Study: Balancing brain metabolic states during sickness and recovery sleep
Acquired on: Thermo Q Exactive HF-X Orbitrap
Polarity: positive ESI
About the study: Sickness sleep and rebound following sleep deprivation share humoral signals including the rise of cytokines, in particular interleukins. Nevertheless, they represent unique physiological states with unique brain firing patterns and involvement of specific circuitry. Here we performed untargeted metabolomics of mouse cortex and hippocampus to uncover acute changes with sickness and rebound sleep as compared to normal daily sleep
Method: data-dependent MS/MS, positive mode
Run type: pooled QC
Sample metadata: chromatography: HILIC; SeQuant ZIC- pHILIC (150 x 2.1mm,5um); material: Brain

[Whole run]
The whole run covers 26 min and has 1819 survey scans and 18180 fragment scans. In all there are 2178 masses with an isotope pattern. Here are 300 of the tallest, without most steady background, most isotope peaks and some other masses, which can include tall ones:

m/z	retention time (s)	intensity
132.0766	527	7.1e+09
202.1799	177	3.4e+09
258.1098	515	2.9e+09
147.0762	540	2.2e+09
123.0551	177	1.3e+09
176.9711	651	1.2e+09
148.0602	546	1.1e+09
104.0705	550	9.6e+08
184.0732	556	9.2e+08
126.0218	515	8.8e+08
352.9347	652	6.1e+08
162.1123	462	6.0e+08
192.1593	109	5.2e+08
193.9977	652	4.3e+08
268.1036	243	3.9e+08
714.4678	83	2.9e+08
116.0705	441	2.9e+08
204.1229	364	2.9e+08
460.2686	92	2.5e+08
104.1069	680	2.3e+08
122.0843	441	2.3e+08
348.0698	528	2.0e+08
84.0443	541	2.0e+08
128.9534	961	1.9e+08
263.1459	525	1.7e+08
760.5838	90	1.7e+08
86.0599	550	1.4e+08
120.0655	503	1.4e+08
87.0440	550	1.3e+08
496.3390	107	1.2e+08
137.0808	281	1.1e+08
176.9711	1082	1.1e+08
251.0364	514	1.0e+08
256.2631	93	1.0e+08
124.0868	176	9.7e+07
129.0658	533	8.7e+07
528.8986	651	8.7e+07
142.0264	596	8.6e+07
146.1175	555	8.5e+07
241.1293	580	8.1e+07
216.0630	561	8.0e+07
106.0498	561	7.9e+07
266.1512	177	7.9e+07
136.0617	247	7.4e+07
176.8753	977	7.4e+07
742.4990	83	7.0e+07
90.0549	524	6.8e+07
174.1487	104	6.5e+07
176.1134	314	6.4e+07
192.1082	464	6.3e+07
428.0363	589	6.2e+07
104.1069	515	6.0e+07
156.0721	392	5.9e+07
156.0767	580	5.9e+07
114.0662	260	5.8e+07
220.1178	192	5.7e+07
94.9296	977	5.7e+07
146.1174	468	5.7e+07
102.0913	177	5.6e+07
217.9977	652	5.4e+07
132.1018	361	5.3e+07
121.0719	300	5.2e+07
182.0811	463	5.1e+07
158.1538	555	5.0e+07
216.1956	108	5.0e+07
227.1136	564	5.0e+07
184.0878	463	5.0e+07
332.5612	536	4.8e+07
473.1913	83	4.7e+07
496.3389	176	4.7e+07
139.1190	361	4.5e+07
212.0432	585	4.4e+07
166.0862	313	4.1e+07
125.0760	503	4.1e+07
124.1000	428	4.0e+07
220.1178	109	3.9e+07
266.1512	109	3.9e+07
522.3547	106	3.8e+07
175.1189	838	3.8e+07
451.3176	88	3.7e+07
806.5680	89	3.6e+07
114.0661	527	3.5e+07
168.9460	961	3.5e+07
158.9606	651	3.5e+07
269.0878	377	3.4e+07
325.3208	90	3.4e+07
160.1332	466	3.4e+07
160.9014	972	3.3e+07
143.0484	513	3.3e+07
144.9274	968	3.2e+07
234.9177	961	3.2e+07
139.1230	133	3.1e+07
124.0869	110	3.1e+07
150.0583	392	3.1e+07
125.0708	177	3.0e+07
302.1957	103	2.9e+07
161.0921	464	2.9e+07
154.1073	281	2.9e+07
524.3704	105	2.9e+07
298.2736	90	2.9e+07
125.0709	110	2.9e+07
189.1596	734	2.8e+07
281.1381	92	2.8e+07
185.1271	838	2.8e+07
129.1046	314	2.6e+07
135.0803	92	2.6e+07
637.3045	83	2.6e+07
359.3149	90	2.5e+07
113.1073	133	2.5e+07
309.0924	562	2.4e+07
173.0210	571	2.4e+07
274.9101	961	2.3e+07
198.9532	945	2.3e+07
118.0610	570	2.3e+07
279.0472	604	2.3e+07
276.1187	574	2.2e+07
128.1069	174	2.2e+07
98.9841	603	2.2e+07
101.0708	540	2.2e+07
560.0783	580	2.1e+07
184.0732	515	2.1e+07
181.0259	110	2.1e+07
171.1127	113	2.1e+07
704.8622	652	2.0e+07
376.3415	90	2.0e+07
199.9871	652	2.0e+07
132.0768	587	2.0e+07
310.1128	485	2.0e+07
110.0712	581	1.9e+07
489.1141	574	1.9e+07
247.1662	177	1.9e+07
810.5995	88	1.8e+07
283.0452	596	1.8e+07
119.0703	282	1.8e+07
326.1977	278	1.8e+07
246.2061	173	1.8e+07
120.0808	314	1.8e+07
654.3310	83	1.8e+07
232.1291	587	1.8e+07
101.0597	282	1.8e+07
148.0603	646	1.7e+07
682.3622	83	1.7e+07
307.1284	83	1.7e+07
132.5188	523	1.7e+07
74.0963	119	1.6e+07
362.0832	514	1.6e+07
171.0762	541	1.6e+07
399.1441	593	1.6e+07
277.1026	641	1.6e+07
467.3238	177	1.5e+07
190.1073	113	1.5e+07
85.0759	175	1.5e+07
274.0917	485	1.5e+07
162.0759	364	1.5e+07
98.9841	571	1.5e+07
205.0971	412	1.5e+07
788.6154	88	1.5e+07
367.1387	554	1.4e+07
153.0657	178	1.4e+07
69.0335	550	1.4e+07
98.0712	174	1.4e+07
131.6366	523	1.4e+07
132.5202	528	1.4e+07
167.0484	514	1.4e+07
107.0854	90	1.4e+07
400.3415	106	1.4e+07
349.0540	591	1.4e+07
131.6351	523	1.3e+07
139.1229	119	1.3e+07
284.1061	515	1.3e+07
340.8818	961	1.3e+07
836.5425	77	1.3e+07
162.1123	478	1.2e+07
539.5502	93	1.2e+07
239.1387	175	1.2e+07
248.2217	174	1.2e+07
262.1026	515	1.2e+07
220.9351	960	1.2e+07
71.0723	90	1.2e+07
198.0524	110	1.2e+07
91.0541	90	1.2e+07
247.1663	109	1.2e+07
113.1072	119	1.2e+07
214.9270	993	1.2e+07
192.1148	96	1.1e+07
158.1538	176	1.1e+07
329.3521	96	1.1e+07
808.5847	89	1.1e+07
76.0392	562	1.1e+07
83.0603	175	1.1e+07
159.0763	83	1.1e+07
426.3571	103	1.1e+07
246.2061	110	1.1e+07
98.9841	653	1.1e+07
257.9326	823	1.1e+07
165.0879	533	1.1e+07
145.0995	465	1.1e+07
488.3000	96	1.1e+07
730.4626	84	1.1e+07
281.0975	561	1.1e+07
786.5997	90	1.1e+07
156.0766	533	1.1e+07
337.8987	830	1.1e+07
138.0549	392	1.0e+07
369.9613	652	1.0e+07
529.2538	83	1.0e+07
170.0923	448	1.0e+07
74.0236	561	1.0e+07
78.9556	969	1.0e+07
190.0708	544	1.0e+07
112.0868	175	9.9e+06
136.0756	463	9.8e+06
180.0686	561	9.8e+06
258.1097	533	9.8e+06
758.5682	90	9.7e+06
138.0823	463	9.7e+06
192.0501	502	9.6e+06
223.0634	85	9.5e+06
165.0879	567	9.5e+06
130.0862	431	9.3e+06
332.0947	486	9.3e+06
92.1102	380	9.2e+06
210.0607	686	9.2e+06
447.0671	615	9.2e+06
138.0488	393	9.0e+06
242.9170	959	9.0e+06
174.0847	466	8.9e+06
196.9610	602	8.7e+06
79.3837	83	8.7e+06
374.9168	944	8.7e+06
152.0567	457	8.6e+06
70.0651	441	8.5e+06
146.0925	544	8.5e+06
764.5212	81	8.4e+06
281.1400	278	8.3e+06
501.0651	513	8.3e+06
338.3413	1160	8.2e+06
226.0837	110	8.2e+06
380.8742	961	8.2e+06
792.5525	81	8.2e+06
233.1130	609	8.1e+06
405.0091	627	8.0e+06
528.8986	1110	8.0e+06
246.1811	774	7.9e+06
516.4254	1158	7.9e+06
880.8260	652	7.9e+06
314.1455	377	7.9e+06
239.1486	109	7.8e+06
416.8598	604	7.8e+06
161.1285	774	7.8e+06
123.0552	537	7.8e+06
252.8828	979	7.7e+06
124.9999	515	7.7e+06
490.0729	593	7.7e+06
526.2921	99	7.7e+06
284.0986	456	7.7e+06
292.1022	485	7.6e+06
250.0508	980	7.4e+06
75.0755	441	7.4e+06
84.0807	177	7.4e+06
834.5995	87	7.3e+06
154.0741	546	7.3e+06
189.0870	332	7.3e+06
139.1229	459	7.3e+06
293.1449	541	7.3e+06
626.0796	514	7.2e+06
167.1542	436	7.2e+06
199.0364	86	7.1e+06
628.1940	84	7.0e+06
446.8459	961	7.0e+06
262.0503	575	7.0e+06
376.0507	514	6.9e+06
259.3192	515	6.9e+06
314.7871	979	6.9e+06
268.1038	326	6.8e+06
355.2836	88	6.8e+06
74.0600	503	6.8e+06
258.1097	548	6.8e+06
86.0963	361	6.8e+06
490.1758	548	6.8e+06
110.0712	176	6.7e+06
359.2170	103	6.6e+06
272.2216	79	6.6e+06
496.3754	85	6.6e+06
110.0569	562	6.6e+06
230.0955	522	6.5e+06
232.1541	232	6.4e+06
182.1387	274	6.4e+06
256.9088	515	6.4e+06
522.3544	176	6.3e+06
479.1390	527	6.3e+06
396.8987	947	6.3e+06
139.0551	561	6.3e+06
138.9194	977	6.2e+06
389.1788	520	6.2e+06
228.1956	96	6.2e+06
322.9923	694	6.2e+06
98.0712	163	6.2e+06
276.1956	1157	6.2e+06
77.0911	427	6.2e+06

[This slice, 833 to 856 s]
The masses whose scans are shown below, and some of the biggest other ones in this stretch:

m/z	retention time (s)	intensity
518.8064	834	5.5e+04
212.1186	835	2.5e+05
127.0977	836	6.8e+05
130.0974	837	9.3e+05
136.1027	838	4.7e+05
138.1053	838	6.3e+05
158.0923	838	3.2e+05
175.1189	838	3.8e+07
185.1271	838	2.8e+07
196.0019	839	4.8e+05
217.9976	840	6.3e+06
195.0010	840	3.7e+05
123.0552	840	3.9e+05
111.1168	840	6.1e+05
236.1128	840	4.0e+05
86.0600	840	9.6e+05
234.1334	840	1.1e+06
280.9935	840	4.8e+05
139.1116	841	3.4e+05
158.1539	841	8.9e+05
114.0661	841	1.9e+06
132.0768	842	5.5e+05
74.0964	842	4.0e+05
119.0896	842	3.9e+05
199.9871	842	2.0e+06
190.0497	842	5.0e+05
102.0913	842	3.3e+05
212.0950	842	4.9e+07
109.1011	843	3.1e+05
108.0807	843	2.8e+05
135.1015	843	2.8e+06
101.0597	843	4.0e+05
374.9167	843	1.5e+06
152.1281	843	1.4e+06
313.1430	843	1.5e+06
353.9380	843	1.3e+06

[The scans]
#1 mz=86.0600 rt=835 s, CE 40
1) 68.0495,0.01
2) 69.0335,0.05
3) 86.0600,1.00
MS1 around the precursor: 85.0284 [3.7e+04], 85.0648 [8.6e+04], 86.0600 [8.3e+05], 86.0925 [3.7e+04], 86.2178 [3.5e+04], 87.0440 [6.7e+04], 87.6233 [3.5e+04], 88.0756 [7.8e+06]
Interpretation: [M+H]+ of C4H7NO; a weak lead is 2-Pyrrolidinone, OC1=NCCC1 or something close to it.
Possible structures (probability): 2-Pyrrolidinone, OC1=NCCC1 as [M+H]+ 0.33; gamma-Aminobutyric acid, NCCCC(=O)O as [M+H-H2O]+ 0.05; not listed 0.62
Peaks: 86.0600 = C4H8NO+ precursor; 69.0335 = C4H5O+ (NH3 lost); 68.0495 = C4H6N+ (H2O lost)

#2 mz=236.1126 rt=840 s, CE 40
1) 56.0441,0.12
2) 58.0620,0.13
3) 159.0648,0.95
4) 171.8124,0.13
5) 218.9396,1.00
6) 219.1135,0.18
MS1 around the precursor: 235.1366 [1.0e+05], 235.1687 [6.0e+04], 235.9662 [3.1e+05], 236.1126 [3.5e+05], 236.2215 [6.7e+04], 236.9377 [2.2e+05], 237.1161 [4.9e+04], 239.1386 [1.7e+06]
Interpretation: Ion formula C9H18NO6+; adduct and structure open. This scan alone may not settle the call. Some main peaks are unassigned, so the spectrum may be mixed. The spectrum may be mixed.

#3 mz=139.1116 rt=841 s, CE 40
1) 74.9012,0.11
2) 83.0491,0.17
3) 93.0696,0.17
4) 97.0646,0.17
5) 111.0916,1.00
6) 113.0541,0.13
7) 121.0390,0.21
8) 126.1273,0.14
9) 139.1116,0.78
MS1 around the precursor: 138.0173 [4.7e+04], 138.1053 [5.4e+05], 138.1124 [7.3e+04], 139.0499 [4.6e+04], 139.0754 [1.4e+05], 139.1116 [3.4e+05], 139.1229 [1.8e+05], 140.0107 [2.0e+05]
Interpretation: Best ion formula, uncertain: C9H15O+. The spectrum may be mixed.

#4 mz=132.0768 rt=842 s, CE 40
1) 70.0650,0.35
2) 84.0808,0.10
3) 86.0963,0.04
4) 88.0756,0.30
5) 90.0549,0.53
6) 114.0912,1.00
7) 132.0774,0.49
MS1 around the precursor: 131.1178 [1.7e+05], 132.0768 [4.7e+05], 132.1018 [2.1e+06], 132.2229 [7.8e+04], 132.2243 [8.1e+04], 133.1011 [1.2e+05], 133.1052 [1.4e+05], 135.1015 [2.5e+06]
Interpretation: Ion formula C4H10N3O2+; adduct and structure open. The spectrum may be mixed.

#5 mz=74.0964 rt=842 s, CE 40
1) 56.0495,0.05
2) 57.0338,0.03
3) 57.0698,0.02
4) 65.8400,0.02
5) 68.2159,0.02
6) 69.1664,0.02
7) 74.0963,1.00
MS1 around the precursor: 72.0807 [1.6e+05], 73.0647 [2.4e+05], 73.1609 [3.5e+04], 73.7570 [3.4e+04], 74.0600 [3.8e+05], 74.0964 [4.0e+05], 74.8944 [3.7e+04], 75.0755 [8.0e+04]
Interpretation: Best ion formula, uncertain: C4H12N+. The spectrum may be mixed.

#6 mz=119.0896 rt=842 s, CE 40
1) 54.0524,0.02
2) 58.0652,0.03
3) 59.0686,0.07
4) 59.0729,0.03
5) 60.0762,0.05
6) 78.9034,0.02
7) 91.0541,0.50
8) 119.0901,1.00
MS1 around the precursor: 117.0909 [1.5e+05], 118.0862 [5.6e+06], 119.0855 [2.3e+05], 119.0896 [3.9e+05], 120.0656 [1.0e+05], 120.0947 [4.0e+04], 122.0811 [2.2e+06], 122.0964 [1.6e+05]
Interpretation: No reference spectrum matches. No confident formula. Precursor loses C2H4O2 to 59.0686.

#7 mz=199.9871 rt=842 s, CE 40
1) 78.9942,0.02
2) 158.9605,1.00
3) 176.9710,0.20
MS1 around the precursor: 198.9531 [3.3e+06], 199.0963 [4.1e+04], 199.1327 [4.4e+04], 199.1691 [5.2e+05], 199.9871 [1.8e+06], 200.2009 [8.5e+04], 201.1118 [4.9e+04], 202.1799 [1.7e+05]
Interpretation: Best ion formula, uncertain: C3H8NO5P2+. This scan alone may not settle the call.
Peaks: 158.9605 = CH5O5P2+ (C2H3N lost)

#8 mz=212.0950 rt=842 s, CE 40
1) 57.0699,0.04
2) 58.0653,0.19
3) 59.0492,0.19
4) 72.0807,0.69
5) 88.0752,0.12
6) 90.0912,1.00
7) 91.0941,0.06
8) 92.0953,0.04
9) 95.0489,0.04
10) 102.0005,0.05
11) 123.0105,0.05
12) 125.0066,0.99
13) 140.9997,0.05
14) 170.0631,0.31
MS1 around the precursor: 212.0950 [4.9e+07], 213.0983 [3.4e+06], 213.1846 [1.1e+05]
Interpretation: C7H18NO4S+; most likely C7H17NO4S as [M+H]+. No structure assigned. Likely class: Organic sulfonic acids and derivatives.
Possible structures for C7H17NO4S [M+H]+ (probability): C[N+](C)(CCO)CCCS(=O)(=O)[O-] 0.34; CCN(CCO)CCCS(=O)(=O)O (in silico) 0.04; not listed 0.62
Peaks: 123.0105 = C3H7O3S+ (C4H11NO lost); 102.0005 = C3H4NOS+; 95.0489 = C6H7O+; 90.0912 = C4H12NO+ (C3H6O3S lost); 88.0752 = C4H10NO+ (C3H8O3S lost); 72.0807 = C4H10N+ (C3H8O4S lost); 59.0492 = C3H7O+ (C4H11NO3S lost); 58.0653 = C3H8N+ (C4H10O4S lost)

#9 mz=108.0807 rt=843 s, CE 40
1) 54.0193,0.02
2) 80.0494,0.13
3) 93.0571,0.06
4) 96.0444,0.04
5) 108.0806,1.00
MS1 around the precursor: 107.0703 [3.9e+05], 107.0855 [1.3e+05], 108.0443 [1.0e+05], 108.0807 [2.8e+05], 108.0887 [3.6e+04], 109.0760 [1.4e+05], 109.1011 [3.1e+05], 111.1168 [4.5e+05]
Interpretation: C7H10N+; most likely C7H9N as [M+H]+. No structure assigned.
Possible structures for C7H9N [M+H]+ (probability): 3-ethylpyridine, CCc1cccnc1 0.16; 2-ethylpyridine, CCc1ccccn1 0.10; 4-Methylaniline, Cc1ccc(N)cc1 0.05; 4-ethylpyridine, CCc1ccncc1 0.04; o-Toluidine, Cc1ccccc1N 0.03; not listed 0.62
Peaks: 108.0806 = C7H10N+ precursor; 93.0571 = C6H7N+•; 80.0494 = C5H6N+ (C2H4 lost)

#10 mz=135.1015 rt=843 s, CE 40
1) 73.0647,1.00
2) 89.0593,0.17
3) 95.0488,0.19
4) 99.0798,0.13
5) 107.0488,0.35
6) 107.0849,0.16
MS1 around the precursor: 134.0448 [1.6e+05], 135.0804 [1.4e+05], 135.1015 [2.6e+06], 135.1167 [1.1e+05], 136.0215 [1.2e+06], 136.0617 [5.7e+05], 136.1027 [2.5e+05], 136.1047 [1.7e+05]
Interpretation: [M+H]+ of C6H14O3; a weak lead is 2-(2-Ethoxyethoxy)ethanol, CCOCCOCCO or something close to it.
Possible structures for C6H14O3 [M+H]+ (probability): 2-(2-Ethoxyethoxy)ethanol, CCOCCOCCO 0.45; not listed 0.55
Peaks: 99.0798 = C6H11O+ (2 H2O lost); 89.0593 = C4H9O2+ (C2H6O lost); 73.0647 = C4H9O+ (C2H6O2 lost)

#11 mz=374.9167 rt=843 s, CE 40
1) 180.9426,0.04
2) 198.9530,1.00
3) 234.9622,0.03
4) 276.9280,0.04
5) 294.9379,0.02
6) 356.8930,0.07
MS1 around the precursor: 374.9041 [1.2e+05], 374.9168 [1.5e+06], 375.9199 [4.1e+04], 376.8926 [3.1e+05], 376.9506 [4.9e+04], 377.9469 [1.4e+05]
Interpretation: Likely inorganic or metal-containing ion.

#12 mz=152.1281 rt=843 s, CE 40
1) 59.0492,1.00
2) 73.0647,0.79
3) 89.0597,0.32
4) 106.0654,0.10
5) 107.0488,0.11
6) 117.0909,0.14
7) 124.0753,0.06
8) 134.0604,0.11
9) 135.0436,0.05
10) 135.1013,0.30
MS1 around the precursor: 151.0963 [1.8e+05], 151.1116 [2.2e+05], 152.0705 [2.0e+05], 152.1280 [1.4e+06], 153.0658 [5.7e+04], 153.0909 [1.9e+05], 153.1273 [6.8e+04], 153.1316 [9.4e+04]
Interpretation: Tentatively 2-(2-Ethoxyethoxy)ethanol, CCOCCOCCO (C6H14O3, [M+NH4]+). Likely class: Organooxygen compounds.
Possible structures for C6H14O3 [M+NH4]+ (probability): 2-(2-Ethoxyethoxy)ethanol, CCOCCOCCO 0.67; not listed 0.33
Peaks: 135.1013 = C6H15O3+ (NH3 lost); 117.0909 = C6H13O2+ (H2O + NH3 lost); 89.0597 = C4H9O2+; 73.0647 = C4H9O+; 59.0492 = C3H7O+

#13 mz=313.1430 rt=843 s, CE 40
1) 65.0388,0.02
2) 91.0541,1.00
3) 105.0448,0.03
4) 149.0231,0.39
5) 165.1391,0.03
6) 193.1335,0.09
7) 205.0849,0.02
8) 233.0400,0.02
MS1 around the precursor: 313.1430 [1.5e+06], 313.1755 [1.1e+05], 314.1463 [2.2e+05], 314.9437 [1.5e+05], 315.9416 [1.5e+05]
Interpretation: [M+H]+ of C19H20O4; probably Benzyl butyl phthalate, CCCCOC(=O)c1ccccc1C(=O)OCc1ccccc1 or a near isomer. Likely class: Benzene and substituted derivatives.
Peaks: 149.0231 = C8H5O3+ (C11H16O lost); 91.0541 = C7H7+

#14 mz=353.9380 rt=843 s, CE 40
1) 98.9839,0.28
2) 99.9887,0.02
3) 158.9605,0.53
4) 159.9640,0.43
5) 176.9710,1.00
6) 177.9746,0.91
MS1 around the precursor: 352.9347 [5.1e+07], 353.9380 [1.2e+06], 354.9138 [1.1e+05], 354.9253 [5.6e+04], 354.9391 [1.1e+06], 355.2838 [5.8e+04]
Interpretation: Likely inorganic or metal-containing ion.

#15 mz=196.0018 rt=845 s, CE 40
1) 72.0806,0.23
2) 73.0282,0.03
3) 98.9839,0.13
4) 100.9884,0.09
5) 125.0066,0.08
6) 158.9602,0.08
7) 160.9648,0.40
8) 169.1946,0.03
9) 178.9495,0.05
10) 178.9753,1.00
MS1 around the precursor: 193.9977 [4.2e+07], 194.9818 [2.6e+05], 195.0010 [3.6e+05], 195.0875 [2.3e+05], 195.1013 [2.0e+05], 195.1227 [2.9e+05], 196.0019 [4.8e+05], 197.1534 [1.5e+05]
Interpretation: Likely inorganic or metal-containing ion.

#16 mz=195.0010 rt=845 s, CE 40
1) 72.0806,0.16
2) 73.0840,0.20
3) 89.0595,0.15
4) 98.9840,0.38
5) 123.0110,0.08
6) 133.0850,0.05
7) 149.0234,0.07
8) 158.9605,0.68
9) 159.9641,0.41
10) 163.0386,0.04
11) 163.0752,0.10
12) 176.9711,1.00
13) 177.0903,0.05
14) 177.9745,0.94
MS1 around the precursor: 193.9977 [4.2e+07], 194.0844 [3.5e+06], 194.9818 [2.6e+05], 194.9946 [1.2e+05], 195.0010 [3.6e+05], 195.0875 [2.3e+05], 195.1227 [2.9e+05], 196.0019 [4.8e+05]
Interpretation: Ion formula CH10NO6P2+; adduct and structure open. What was isolated is the M+1 isotope of that ion. The spectrum may be mixed.

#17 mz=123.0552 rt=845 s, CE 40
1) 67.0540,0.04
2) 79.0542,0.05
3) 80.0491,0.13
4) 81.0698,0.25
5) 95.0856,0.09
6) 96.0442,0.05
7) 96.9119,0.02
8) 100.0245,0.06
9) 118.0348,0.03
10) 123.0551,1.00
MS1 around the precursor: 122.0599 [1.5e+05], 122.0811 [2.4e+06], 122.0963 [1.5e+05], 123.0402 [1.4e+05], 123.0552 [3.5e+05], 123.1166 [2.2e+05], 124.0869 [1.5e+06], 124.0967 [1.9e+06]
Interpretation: Ion formula C6H7N2O+; adduct and structure open. The spectrum may be mixed.

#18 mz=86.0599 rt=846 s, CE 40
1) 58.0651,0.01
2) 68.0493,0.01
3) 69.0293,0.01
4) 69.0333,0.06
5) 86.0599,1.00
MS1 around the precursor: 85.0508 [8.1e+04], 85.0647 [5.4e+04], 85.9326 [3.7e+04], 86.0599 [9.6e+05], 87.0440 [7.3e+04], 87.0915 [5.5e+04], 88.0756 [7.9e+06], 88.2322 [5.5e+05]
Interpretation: C4H8NO+; most likely C4H7NO as [M+H]+. No structure assigned.
Possible structures (probability): gamma-Aminobutyric acid, NCCCC(=O)O as [M+H-H2O]+ 0.17; 2-Pyrrolidinone, OC1=NCCC1 as [M+H]+ 0.06; not listed 0.77
Peaks: 86.0599 = C4H8NO+ precursor; 69.0333 = C4H5O+ (NH3 lost); 68.0493 = C4H6N+ (H2O lost); 58.0651 = C3H8N+ (CO lost)

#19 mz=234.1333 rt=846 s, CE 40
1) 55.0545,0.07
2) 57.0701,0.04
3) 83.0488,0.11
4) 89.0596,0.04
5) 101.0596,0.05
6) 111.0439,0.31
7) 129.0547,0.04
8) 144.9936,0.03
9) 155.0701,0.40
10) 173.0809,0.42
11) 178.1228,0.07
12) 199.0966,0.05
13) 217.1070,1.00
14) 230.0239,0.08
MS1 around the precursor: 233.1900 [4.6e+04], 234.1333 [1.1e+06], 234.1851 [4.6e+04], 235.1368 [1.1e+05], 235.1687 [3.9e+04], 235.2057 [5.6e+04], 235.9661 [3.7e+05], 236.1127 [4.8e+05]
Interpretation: Ion formula C10H20NO5+; adduct and structure open.
Peaks: 217.1070 = C10H17O5+ (NH3 lost); 199.0966 = C10H15O4+ (H2O + NH3 lost); 173.0809 = C8H13O4+ (C2H7NO lost); 155.0701 = C8H11O3+; 129.0547 = C6H9O3+ (C4H11NO2 lost); 111.0439 = C6H7O2+; 101.0596 = C5H9O2+ (C5H11NO3 lost); 83.0488 = C5H7O+ (C5H13NO4 lost); 55.0545 = C4H7+ (C6H13NO5 lost)

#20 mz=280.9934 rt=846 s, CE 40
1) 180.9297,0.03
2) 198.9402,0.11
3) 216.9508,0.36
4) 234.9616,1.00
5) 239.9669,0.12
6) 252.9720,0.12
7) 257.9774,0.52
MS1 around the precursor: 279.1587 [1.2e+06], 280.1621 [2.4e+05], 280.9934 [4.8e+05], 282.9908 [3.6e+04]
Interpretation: Likely inorganic or metal-containing ion.

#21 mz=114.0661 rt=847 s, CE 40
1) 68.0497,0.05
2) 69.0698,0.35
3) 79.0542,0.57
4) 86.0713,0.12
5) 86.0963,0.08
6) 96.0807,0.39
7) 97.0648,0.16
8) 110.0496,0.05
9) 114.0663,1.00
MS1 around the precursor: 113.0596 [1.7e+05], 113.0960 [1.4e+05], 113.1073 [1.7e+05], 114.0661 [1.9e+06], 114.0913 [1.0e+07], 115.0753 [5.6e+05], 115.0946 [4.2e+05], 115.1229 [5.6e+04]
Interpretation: Ion formula C4H8N3O+; adduct and structure open. Another ion of the same compound would help confirm this. The spectrum may be mixed.

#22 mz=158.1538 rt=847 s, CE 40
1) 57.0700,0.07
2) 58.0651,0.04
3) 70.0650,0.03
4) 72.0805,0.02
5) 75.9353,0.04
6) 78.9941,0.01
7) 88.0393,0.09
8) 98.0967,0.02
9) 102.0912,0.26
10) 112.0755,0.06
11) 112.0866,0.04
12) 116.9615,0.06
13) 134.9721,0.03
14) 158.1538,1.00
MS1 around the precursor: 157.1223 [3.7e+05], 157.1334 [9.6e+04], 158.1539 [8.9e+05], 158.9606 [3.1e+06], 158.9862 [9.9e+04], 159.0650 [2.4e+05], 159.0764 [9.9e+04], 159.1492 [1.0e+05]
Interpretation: Ion formula C9H20NO+; adduct and structure open.
Peaks: 158.1538 = C9H20NO+ precursor; 102.0912 = C5H12NO+ (C4H8 lost); 98.0967 = C6H12N+ (C3H8O lost); 72.0805 = C4H10N+ (C5H10O lost); 70.0650 = C4H8N+ (C5H12O lost); 58.0651 = C3H8N+ (C6H12O lost); 57.0700 = C4H9+ (C5H11NO lost)

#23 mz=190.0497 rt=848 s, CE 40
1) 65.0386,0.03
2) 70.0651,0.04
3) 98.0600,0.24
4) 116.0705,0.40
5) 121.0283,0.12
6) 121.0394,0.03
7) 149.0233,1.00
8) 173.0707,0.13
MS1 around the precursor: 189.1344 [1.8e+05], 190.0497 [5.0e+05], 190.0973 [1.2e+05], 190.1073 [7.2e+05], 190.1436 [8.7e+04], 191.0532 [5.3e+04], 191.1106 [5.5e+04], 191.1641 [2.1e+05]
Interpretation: Best ion formula, uncertain: C10H8NO3+. The spectrum may be mixed.
Peaks: 149.0233 = C8H5O3+ (C2H3N lost); 121.0283 = C7H5O2+ (C3H3NO lost)

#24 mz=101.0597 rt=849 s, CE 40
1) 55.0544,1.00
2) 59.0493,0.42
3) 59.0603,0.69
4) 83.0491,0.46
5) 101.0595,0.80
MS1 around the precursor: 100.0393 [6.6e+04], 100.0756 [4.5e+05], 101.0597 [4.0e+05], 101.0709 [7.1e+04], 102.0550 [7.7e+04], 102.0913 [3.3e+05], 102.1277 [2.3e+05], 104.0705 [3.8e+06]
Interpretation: C5H9O2+; most likely C5H8O2 as [M+H]+. No structure assigned.
Possible structures for C5H8O2 [M+H]+ (probability): 5-valerolactone, O=C1CCCCO1 0.14; 4-pentenoic acid, C=CCCC(=O)O 0.08; Gamma-Valerolactone, CC1CCC(=O)O1 0.06; Tiglic acid, CC=C(C)C(=O)O 0.04; Acetylacetone, CC(=O)CC(C)=O 0.03; not listed 0.65
Peaks: 101.0595 = C5H9O2+ precursor; 83.0491 = C5H7O+ (H2O lost); 59.0493 = C3H7O+ (C2H2O lost); 55.0544 = C4H7+ (CH2O2 lost)

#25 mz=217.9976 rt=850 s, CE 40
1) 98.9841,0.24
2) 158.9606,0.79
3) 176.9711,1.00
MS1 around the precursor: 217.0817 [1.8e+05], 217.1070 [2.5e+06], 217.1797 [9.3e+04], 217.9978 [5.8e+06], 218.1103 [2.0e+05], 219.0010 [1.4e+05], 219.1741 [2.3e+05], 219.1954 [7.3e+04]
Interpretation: Best ion formula, uncertain: C3H10NO6P2+. Likely class: Organic phosphonic acids and derivatives.
Peaks: 176.9711 = CH7O6P2+ (C2H3N lost); 158.9606 = CH5O5P2+ (C2H5NO lost)

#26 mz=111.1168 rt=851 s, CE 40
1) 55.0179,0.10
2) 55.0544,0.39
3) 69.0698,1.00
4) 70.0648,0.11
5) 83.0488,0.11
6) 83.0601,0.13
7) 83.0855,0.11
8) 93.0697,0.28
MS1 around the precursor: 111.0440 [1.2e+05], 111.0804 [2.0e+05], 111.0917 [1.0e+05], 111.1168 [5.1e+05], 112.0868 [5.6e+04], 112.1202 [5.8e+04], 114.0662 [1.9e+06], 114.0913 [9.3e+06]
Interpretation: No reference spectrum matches. No confident formula. Precursor loses C3H6 to 69.0698, C4H8 to 55.0544. By mass alone: 83.0855 C6H11+, 69.0698 C5H9+, 55.0544 C4H7+. The spectrum may be mixed.

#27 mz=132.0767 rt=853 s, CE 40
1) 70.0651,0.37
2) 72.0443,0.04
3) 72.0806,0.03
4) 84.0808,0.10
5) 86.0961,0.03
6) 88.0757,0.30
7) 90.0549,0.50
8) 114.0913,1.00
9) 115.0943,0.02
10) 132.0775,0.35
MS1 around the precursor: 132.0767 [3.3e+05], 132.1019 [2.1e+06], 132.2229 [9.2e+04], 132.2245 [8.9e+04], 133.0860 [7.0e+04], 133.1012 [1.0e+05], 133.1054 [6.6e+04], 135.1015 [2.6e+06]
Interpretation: Ion formula C4H10N3O2+; adduct and structure open. The spectrum may be mixed.

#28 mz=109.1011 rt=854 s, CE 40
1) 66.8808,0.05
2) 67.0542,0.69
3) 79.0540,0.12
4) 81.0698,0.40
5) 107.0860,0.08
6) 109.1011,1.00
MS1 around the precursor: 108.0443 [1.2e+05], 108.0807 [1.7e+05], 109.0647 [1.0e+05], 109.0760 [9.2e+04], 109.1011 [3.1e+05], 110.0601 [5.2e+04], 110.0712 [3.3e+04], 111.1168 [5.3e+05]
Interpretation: Ion formula C8H13+; adduct and structure open.
Peaks: 109.1011 = C8H13+ precursor; 81.0698 = C6H9+ (C2H4 lost); 79.0540 = C6H7+ (C2H6 lost); 67.0542 = C5H7+ (C3H6 lost)

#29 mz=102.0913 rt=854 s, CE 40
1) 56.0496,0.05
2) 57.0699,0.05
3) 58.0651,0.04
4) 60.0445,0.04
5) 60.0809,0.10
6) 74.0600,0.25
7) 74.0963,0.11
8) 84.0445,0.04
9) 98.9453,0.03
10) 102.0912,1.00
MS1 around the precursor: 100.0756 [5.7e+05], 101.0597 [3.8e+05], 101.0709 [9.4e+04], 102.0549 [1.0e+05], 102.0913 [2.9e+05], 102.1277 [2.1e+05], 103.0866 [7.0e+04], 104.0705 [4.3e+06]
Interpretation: Ion formula C5H12NO+; adduct and structure open. Likely class: Carboxylic acids and derivatives.
Peaks: 102.0912 = C5H12NO+ precursor; 74.0963 = C4H12N+ (CO lost); 74.0600 = C3H8NO+ (C2H4 lost); 60.0809 = C3H10N+ (C2H2O lost); 60.0445 = C2H6NO+ (C3H6 lost); 58.0651 = C3H8N+ (C2H4O lost); 57.0699 = C4H9+ (CH3NO lost); 56.0496 = C3H6N+ (C2H6O lost)

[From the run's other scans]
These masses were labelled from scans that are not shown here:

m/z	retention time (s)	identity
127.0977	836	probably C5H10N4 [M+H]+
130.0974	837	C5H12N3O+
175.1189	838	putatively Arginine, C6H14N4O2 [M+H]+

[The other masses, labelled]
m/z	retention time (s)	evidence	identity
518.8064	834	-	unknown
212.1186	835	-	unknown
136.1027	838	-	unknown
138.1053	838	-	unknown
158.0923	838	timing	probably [M+H-NH3]+ of the molecule that gives 175.1189 (putatively Arginine)
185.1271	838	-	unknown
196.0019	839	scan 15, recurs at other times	probably an inorganic or metal-containing ion (perhaps background, or a peak's tail)
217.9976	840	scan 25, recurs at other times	tentatively C3H10NO6P2+ (perhaps background, or a peak's tail)
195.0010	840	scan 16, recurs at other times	perhaps an isotope peak of CH10NO6P2+ (perhaps background, or a peak's tail)
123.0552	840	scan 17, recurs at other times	probably C6H7N2O+ (the spectrum may be mixed) (perhaps background, or a peak's tail)
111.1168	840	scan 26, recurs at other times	unknown (perhaps background, or a peak's tail)
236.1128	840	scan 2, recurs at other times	probably C9H18NO6+ (the spectrum may be mixed) (perhaps background, or a peak's tail)
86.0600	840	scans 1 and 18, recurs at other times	tentatively 2-Pyrrolidinone or an isomer, C4H7NO [M+H]+ (perhaps background, or a peak's tail)
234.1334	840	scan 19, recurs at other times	C10H20NO5+ (perhaps background, or a peak's tail)
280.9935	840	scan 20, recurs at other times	probably an inorganic or metal-containing ion (perhaps background, or a peak's tail)
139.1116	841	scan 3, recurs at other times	tentatively C9H15O+ (the spectrum may be mixed) (perhaps background, or a peak's tail)
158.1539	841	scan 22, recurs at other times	C9H20NO+ (perhaps background, or a peak's tail)
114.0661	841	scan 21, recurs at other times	probably C4H8N3O+ (the spectrum may be mixed) (perhaps background, or a peak's tail)
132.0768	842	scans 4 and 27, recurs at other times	probably C4H10N3O2+ (the spectrum may be mixed) (perhaps background, or a peak's tail)
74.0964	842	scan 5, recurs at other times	tentatively C4H12N+ (the spectrum may be mixed) (perhaps background, or a peak's tail)
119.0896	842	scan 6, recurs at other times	unknown (perhaps background, or a peak's tail)
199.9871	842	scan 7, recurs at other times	tentatively C3H8NO5P2+ (perhaps background, or a peak's tail)
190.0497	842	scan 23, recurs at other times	tentatively C10H8NO3+ (the spectrum may be mixed) (perhaps background, or a peak's tail)
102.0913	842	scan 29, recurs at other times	C5H12NO+ (perhaps background, or a peak's tail)
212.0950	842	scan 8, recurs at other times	probably C7H17NO4S [M+H]+ (perhaps background, or a peak's tail)
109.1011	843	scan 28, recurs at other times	C8H13+ (perhaps background, or a peak's tail)
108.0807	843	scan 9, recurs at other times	probably C7H9N [M+H]+ (perhaps background, or a peak's tail)
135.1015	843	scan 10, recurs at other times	tentatively 2-(2-Ethoxyethoxy)ethanol or an isomer, C6H14O3 [M+H]+, usually a lab contaminant (perhaps background, or a peak's tail)
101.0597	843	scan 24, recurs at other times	probably C5H8O2 [M+H]+ (perhaps background, or a peak's tail)
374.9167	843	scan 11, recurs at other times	probably an inorganic or metal-containing ion (perhaps background, or a peak's tail)
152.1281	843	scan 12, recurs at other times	tentatively 2-(2-Ethoxyethoxy)ethanol, C6H14O3 [M+NH4]+, usually a lab contaminant (perhaps background, or a peak's tail)
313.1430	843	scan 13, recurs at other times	likely Benzyl butyl phthalate or an isomer, C19H20O4 [M+H]+, usually a lab contaminant (perhaps background, or a peak's tail)
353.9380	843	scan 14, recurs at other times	probably an inorganic or metal-containing ion (perhaps background, or a peak's tail)

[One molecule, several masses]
- At 838 s, 2 masses probably come from one molecule, putatively Arginine (C6H14N4O2): 175.1189 [M+H]+ and 158.0923 [M+H-NH3]+.